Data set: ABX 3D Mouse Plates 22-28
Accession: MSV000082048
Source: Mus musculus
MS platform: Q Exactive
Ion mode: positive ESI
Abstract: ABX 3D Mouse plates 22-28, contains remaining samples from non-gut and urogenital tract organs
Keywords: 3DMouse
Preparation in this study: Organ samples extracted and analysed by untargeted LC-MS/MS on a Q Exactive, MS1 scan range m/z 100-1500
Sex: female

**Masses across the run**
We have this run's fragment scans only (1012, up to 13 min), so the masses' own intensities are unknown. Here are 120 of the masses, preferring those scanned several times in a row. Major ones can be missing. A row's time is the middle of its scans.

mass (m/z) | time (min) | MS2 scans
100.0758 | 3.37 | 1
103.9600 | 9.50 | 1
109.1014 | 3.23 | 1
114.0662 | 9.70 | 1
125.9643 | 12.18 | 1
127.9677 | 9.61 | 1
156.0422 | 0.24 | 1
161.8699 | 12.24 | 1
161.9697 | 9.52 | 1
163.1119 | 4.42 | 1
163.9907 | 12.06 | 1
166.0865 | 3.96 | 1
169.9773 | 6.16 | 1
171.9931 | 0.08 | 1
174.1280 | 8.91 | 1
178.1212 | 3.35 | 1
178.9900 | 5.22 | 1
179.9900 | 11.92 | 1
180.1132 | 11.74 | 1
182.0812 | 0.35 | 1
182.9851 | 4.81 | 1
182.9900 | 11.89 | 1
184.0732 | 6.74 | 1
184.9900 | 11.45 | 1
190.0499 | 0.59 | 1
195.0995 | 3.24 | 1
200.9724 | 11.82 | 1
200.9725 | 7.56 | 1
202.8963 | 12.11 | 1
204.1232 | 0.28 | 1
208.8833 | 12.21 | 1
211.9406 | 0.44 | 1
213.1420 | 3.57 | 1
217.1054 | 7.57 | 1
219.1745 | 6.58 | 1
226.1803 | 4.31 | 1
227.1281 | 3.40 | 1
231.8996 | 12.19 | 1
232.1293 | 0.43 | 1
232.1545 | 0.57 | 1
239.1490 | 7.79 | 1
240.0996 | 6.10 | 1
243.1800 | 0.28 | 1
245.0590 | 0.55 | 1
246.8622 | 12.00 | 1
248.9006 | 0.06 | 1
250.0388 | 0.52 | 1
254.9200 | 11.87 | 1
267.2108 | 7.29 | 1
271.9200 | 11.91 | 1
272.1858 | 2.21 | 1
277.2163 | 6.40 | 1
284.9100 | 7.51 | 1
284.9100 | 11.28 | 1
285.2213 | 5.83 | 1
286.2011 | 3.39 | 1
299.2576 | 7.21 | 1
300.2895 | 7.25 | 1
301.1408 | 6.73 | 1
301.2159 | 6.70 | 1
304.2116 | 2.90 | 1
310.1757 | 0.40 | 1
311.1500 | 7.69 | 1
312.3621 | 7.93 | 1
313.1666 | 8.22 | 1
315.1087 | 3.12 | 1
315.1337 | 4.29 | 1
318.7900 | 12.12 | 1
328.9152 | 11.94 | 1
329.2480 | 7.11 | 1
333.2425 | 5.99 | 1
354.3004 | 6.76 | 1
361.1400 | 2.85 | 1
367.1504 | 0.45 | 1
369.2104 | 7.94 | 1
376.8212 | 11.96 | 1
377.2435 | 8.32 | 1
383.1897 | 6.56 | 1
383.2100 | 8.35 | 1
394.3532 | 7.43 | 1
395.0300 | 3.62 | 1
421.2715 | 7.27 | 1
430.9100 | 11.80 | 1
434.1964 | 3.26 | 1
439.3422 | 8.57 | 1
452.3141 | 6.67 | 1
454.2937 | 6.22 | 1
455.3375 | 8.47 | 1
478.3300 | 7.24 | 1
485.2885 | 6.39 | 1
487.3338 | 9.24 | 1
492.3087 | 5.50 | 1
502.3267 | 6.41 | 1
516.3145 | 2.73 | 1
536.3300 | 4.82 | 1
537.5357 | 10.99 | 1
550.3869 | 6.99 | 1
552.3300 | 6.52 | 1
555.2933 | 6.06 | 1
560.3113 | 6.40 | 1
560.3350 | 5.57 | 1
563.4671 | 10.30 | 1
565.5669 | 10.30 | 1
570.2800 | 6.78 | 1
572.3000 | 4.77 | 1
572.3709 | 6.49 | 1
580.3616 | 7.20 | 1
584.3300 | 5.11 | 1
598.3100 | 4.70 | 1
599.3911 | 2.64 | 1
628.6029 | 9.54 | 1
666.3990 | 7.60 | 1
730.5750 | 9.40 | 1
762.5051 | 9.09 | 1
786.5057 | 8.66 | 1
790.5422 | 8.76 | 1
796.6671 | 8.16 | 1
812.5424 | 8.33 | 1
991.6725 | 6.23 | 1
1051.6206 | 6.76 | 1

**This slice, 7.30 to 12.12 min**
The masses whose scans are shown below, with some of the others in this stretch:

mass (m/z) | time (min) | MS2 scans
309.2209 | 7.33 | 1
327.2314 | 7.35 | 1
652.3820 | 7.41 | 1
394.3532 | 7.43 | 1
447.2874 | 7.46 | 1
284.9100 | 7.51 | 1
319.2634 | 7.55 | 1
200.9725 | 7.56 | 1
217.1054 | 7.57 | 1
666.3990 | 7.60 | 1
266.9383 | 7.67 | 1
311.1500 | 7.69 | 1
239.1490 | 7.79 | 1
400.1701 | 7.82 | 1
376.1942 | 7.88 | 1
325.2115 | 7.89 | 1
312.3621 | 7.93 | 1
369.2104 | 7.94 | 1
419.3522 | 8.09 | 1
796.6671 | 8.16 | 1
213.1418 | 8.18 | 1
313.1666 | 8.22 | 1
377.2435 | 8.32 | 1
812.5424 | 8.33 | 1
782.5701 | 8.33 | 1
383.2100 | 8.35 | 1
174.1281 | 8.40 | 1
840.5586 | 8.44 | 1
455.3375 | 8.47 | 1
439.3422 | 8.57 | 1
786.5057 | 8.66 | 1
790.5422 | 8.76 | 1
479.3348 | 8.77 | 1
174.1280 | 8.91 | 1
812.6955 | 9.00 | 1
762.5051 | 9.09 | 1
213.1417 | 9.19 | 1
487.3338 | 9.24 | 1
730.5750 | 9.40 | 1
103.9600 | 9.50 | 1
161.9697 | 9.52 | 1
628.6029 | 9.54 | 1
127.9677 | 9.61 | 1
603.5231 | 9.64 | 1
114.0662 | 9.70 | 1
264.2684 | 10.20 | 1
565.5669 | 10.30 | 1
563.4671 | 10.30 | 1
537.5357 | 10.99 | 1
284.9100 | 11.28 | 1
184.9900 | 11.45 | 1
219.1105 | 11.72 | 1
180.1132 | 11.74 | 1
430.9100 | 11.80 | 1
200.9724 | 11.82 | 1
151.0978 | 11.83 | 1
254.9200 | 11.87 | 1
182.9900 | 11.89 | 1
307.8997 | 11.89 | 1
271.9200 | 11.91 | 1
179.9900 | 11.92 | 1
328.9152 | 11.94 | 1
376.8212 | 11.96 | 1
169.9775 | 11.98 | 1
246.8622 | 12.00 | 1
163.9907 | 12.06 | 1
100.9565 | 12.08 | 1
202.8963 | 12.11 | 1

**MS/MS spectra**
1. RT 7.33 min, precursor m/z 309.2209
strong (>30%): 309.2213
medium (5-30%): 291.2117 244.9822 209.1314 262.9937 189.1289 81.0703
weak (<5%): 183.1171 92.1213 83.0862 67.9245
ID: Ion formula probably C22H29O+. A better scan would help confirm this.

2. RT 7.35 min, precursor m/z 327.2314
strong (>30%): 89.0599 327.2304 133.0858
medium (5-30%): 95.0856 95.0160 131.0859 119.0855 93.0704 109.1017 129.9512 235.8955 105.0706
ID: The ion is C22H31O2+. A better scan would help confirm this. Confidence 0.96.
Assigned peaks: 93.0704: C7H9+; 95.0856: C7H11+; 105.0706: C8H9+; 109.1017: C8H13+; 119.0855: C9H11+; 131.0859: C10H11+; 327.2304: C22H31O2+ (precursor)

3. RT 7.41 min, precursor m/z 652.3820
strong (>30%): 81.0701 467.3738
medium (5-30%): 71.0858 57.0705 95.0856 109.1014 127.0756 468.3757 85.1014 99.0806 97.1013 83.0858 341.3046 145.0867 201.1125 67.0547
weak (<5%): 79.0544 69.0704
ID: Ion formula probably C31H59NO11P+. Confidence 0.90. Class: Glycerophospholipids.
Assigned peaks: 57.0705: C4H9+; 67.0547: C5H7+; 71.0858: C5H11+; 81.0701: C6H9+; 83.0858: C6H11+; 85.1014: C6H13+; 95.0856: C7H11+; 97.1013: C7H13+; 99.0806: C6H11O+; 109.1014: C8H13+; 127.0756: C7H11O2+; 145.0867: C7H13O3+; 201.1125: C10H17O4+; 341.3046: C21H41O3+; 467.3738: C28H51O5+

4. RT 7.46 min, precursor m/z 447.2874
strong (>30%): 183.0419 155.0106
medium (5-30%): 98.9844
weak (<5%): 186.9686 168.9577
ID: Ion formula probably C23H44O6P+. This ion alone may not settle the call. Confidence 0.64.
Assigned peaks: 98.9844: H4O4P+; 155.0106: C3H8O5P+; 183.0419: C5H12O5P+

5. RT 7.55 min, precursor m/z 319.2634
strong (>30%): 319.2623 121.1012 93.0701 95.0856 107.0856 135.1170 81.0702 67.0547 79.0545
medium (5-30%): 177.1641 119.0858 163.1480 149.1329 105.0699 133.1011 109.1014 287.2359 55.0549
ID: A weak lead: FA 20:3;O methyl ester, C21H36O3, [M+H-H2O]+. Confidence 0.72.
Assigned peaks: 55.0549: C4H7+; 67.0547: C5H7+; 79.0545: C6H7+; 81.0702: C6H9+; 93.0701: C7H9+; 95.0856: C7H11+; 105.0699: C8H9+; 107.0856: C8H11+; 109.1014: C8H13+; 119.0858: C9H11+; 121.1012: C9H13+; 133.1011: C10H13+; 135.1170: C10H15+; 149.1329: C11H17+; 163.1480: C12H19+; 177.1641: C13H21+; 319.2623: C21H35O2+ (precursor)

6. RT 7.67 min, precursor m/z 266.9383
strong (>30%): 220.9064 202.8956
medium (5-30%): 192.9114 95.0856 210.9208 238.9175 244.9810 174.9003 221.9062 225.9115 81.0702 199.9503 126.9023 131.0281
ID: Likely inorganic or metal-containing ion. Confidence 0.80.

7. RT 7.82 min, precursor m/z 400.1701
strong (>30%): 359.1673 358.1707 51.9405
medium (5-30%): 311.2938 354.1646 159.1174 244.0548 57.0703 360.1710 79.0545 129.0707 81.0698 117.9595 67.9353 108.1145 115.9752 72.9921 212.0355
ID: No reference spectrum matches. No confident formula. Losses from the precursor: CH2O2 to 354.1646. By mass alone: 159.1174 C12H15+, 129.0707 C10H9+, 81.0698 C6H9+, 79.0545 C6H7+, 72.9921 C2HO3+, 57.0703 C4H9+.

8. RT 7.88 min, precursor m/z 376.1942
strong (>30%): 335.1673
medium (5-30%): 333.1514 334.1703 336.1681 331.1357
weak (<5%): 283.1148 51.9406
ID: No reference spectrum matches. Tentative formulas, best first: C21H30NO3S+, score 0.75. The first would be C21H29NO3S as [M+H]+. Under C21H30NO3S+: fragment formulas: 335.1673 C19H27O3S+, 333.1514 C19H25O3S+, 331.1357 C19H23O3S+.

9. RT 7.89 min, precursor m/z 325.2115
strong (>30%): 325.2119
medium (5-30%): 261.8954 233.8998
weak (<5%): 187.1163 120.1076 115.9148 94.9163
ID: Ion formula probably C17H29N2O4+. A better scan would help confirm this.

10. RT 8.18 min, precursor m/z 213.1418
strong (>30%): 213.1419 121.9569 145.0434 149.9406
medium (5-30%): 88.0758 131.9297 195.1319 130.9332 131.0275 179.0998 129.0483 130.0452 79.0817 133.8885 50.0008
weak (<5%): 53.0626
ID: Likely inorganic or metal-containing ion. A better scan would help confirm this. Confidence 0.78.

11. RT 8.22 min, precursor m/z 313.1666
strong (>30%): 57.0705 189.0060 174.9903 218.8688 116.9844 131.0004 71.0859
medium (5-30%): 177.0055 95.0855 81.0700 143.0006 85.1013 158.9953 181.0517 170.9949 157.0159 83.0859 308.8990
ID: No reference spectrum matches. No confident formula. By mass alone: 95.0855 C7H11+, 85.1013 C6H13+, 83.0859 C6H11+, 81.0700 C6H9+, 71.0859 C5H11+, 57.0705 C4H9+.

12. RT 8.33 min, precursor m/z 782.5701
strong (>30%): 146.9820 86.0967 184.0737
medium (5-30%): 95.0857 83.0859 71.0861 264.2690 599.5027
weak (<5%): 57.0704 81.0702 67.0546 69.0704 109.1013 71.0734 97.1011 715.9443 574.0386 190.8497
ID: Ion C42H82NNaO8P+, likely [M+Na]+ of C42H82NO8P; structure open. Confidence 0.73. Class: Glycerophospholipids.
Assigned peaks: 57.0704: C4H9+; 71.0861: C5H11+; 81.0702: C6H9+; 83.0859: C6H11+; 86.0967: C5H12N+; 95.0857: C7H11+; 146.9820: C2H5NaO4P+; 264.2690: C18H34N+

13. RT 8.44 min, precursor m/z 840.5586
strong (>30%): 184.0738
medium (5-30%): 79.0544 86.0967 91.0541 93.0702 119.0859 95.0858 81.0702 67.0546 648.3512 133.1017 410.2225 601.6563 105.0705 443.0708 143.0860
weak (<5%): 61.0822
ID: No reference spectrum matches. No confident formula. By mass alone: 143.0860 C11H11+, 133.1017 C10H13+, 119.0859 C9H11+, 105.0705 C8H9+, 95.0858 C7H11+, 93.0702 C7H9+, 91.0541 C7H7+, 86.0967 C5H12N+, 81.0702 C6H9+, 79.0544 C6H7+, 67.0546 C5H7+.

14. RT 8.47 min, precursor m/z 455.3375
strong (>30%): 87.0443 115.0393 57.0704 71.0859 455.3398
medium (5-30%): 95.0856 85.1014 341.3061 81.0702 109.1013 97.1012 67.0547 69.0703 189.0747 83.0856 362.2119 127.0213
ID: Ion formula probably C26H47O6+.
Assigned peaks: 57.0704: C4H9+; 67.0547: C5H7+; 69.0703: C5H9+; 71.0859: C5H11+; 81.0702: C6H9+; 83.0856: C6H11+; 85.1014: C6H13+; 87.0443: C4H7O2+; 95.0856: C7H11+; 97.1012: C7H13+; 109.1013: C8H13+; 115.0393: C5H7O3+; 341.3061: C21H41O3+; 455.3398: C26H47O6+ (precursor)

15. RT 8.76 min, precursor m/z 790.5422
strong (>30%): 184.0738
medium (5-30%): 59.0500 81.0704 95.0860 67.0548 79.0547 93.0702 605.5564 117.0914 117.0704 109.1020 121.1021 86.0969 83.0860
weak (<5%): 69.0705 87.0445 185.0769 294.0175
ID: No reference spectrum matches. No confident formula. By mass alone: 117.0914 C6H13O2+, 117.0704 C9H9+, 95.0860 C7H11+, 93.0702 C7H9+, 86.0969 C5H12N+, 83.0860 C6H11+, 81.0704 C6H9+, 79.0547 C6H7+, 67.0548 C5H7+.

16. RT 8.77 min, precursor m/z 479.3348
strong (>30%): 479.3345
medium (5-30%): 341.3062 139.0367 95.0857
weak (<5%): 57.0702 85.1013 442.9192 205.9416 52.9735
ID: Ion formula probably C26H48NaO6+. Confidence 0.50.
Assigned peaks: 57.0702: C4H9+; 85.1013: C6H13+; 95.0857: C7H11+; 139.0367: C5H8NaO3+; 341.3062: C21H41O3+; 479.3345: C26H48NaO6+ (precursor)

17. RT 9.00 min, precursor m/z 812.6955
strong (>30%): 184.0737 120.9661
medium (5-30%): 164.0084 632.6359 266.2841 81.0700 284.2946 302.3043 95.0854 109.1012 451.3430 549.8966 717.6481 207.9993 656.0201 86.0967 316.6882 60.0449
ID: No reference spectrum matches. No confident formula. By mass alone: 109.1012 C8H13+, 95.0854 C7H11+, 86.0967 C5H12N+, 81.0700 C6H9+, 60.0449 C2H6NO+.

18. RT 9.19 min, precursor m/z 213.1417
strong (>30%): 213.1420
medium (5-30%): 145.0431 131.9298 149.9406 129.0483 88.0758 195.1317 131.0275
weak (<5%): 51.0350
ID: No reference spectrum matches. No confident formula. Losses from the precursor: H2O to 195.1317.

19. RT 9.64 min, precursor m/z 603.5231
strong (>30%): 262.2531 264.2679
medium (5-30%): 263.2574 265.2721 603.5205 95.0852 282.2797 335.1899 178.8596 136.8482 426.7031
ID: Ion formula probably C36H72KN2O2+. This ion alone may not settle the call. Confidence 0.69.
Assigned peaks: 95.0852: C7H11+; 262.2531: C18H32N+; 282.2797: C18H36NO+; 603.5205: C36H72KN2O2+ (precursor)

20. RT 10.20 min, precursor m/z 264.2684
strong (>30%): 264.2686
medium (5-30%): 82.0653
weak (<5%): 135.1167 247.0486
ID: Ion C18H34N+, likely [M+H]+ of C18H33N; structure open. Confidence 0.74.
Assigned peaks: 82.0653: C5H8N+; 135.1167: C10H15+; 264.2686: C18H34N+ (precursor)

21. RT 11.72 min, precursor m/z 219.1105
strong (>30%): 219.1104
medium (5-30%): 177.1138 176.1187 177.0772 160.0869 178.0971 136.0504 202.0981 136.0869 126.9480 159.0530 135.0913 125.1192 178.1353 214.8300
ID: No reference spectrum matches. No confident formula. By mass alone: 160.0869 C9H10N3+, 135.0913 C8H11N2+.

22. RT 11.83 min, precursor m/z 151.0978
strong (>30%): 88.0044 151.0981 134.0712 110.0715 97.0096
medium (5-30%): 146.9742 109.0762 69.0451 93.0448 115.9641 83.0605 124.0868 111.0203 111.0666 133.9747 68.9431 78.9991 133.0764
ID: Ion formula probably C7H11N4+.

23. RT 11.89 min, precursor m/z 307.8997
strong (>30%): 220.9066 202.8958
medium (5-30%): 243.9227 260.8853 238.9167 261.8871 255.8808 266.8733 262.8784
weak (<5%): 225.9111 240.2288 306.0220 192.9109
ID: Likely inorganic or metal-containing ion. Confidence 0.80.

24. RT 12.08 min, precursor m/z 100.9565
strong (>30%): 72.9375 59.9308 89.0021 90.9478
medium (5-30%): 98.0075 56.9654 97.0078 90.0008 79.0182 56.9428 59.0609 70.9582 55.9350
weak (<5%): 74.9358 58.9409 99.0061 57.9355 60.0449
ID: Likely inorganic or metal-containing ion. Confidence 0.80.

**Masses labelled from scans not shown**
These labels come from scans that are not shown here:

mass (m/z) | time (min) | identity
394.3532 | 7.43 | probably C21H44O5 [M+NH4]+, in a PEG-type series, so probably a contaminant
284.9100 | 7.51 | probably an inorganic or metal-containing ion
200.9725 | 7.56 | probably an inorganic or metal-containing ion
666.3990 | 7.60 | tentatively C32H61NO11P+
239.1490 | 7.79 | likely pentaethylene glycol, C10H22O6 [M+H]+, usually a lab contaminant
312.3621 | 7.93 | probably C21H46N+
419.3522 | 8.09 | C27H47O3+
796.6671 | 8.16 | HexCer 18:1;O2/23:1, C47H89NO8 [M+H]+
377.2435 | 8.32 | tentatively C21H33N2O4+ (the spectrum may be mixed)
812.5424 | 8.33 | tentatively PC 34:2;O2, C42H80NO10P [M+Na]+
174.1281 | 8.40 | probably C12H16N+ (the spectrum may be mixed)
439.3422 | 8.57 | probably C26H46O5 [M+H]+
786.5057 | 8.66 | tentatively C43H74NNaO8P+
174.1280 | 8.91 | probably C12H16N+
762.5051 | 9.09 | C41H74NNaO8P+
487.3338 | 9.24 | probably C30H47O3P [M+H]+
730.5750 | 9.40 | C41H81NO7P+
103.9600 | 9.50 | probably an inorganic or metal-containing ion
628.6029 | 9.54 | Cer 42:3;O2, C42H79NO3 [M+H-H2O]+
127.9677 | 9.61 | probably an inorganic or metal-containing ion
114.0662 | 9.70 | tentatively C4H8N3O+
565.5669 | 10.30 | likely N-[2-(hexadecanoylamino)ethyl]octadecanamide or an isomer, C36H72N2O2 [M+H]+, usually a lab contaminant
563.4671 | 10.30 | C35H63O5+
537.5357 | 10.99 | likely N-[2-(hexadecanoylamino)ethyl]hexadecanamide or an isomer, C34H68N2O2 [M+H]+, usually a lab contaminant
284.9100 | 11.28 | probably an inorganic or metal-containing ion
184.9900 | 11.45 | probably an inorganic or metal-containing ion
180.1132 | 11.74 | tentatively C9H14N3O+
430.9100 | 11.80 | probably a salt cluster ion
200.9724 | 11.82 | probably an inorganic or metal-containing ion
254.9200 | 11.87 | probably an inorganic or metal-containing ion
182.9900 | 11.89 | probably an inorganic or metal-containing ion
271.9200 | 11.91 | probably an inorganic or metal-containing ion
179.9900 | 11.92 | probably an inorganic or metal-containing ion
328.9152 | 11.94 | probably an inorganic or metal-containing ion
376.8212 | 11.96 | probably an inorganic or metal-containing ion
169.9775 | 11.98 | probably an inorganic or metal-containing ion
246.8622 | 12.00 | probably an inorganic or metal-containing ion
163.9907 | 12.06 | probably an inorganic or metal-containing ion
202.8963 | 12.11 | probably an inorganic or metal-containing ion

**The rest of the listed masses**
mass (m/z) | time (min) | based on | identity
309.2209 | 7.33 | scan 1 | tentatively C22H29O+
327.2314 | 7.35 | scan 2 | probably C22H31O2+
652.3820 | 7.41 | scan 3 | tentatively C31H59NO11P+
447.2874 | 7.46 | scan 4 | tentatively C23H44O6P+
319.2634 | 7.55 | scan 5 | tentatively FA 20:3;O methyl ester, C21H36O3 [M+H-H2O]+
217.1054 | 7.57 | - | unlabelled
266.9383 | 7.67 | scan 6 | probably an inorganic or metal-containing ion
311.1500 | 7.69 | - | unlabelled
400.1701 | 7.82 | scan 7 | unlabelled
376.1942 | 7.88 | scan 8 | unlabelled
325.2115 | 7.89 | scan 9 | tentatively C17H29N2O4+
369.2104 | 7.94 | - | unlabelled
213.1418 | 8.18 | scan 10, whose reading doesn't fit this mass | unlabelled
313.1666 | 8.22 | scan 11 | unlabelled
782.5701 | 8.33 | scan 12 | probably C42H82NO8P [M+Na]+
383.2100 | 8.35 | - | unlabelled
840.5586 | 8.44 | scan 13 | unlabelled
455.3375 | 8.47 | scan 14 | tentatively C26H47O6+
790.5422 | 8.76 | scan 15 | unlabelled
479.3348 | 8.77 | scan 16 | tentatively C26H48NaO6+
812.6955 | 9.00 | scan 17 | unlabelled
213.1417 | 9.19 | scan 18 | unlabelled
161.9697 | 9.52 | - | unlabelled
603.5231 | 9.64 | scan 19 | tentatively C36H72KN2O2+
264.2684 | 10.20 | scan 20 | probably C18H33N [M+H]+
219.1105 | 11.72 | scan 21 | unlabelled
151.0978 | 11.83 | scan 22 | tentatively C7H11N4+
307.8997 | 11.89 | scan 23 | probably an inorganic or metal-containing ion
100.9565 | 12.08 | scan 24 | probably an inorganic or metal-containing ion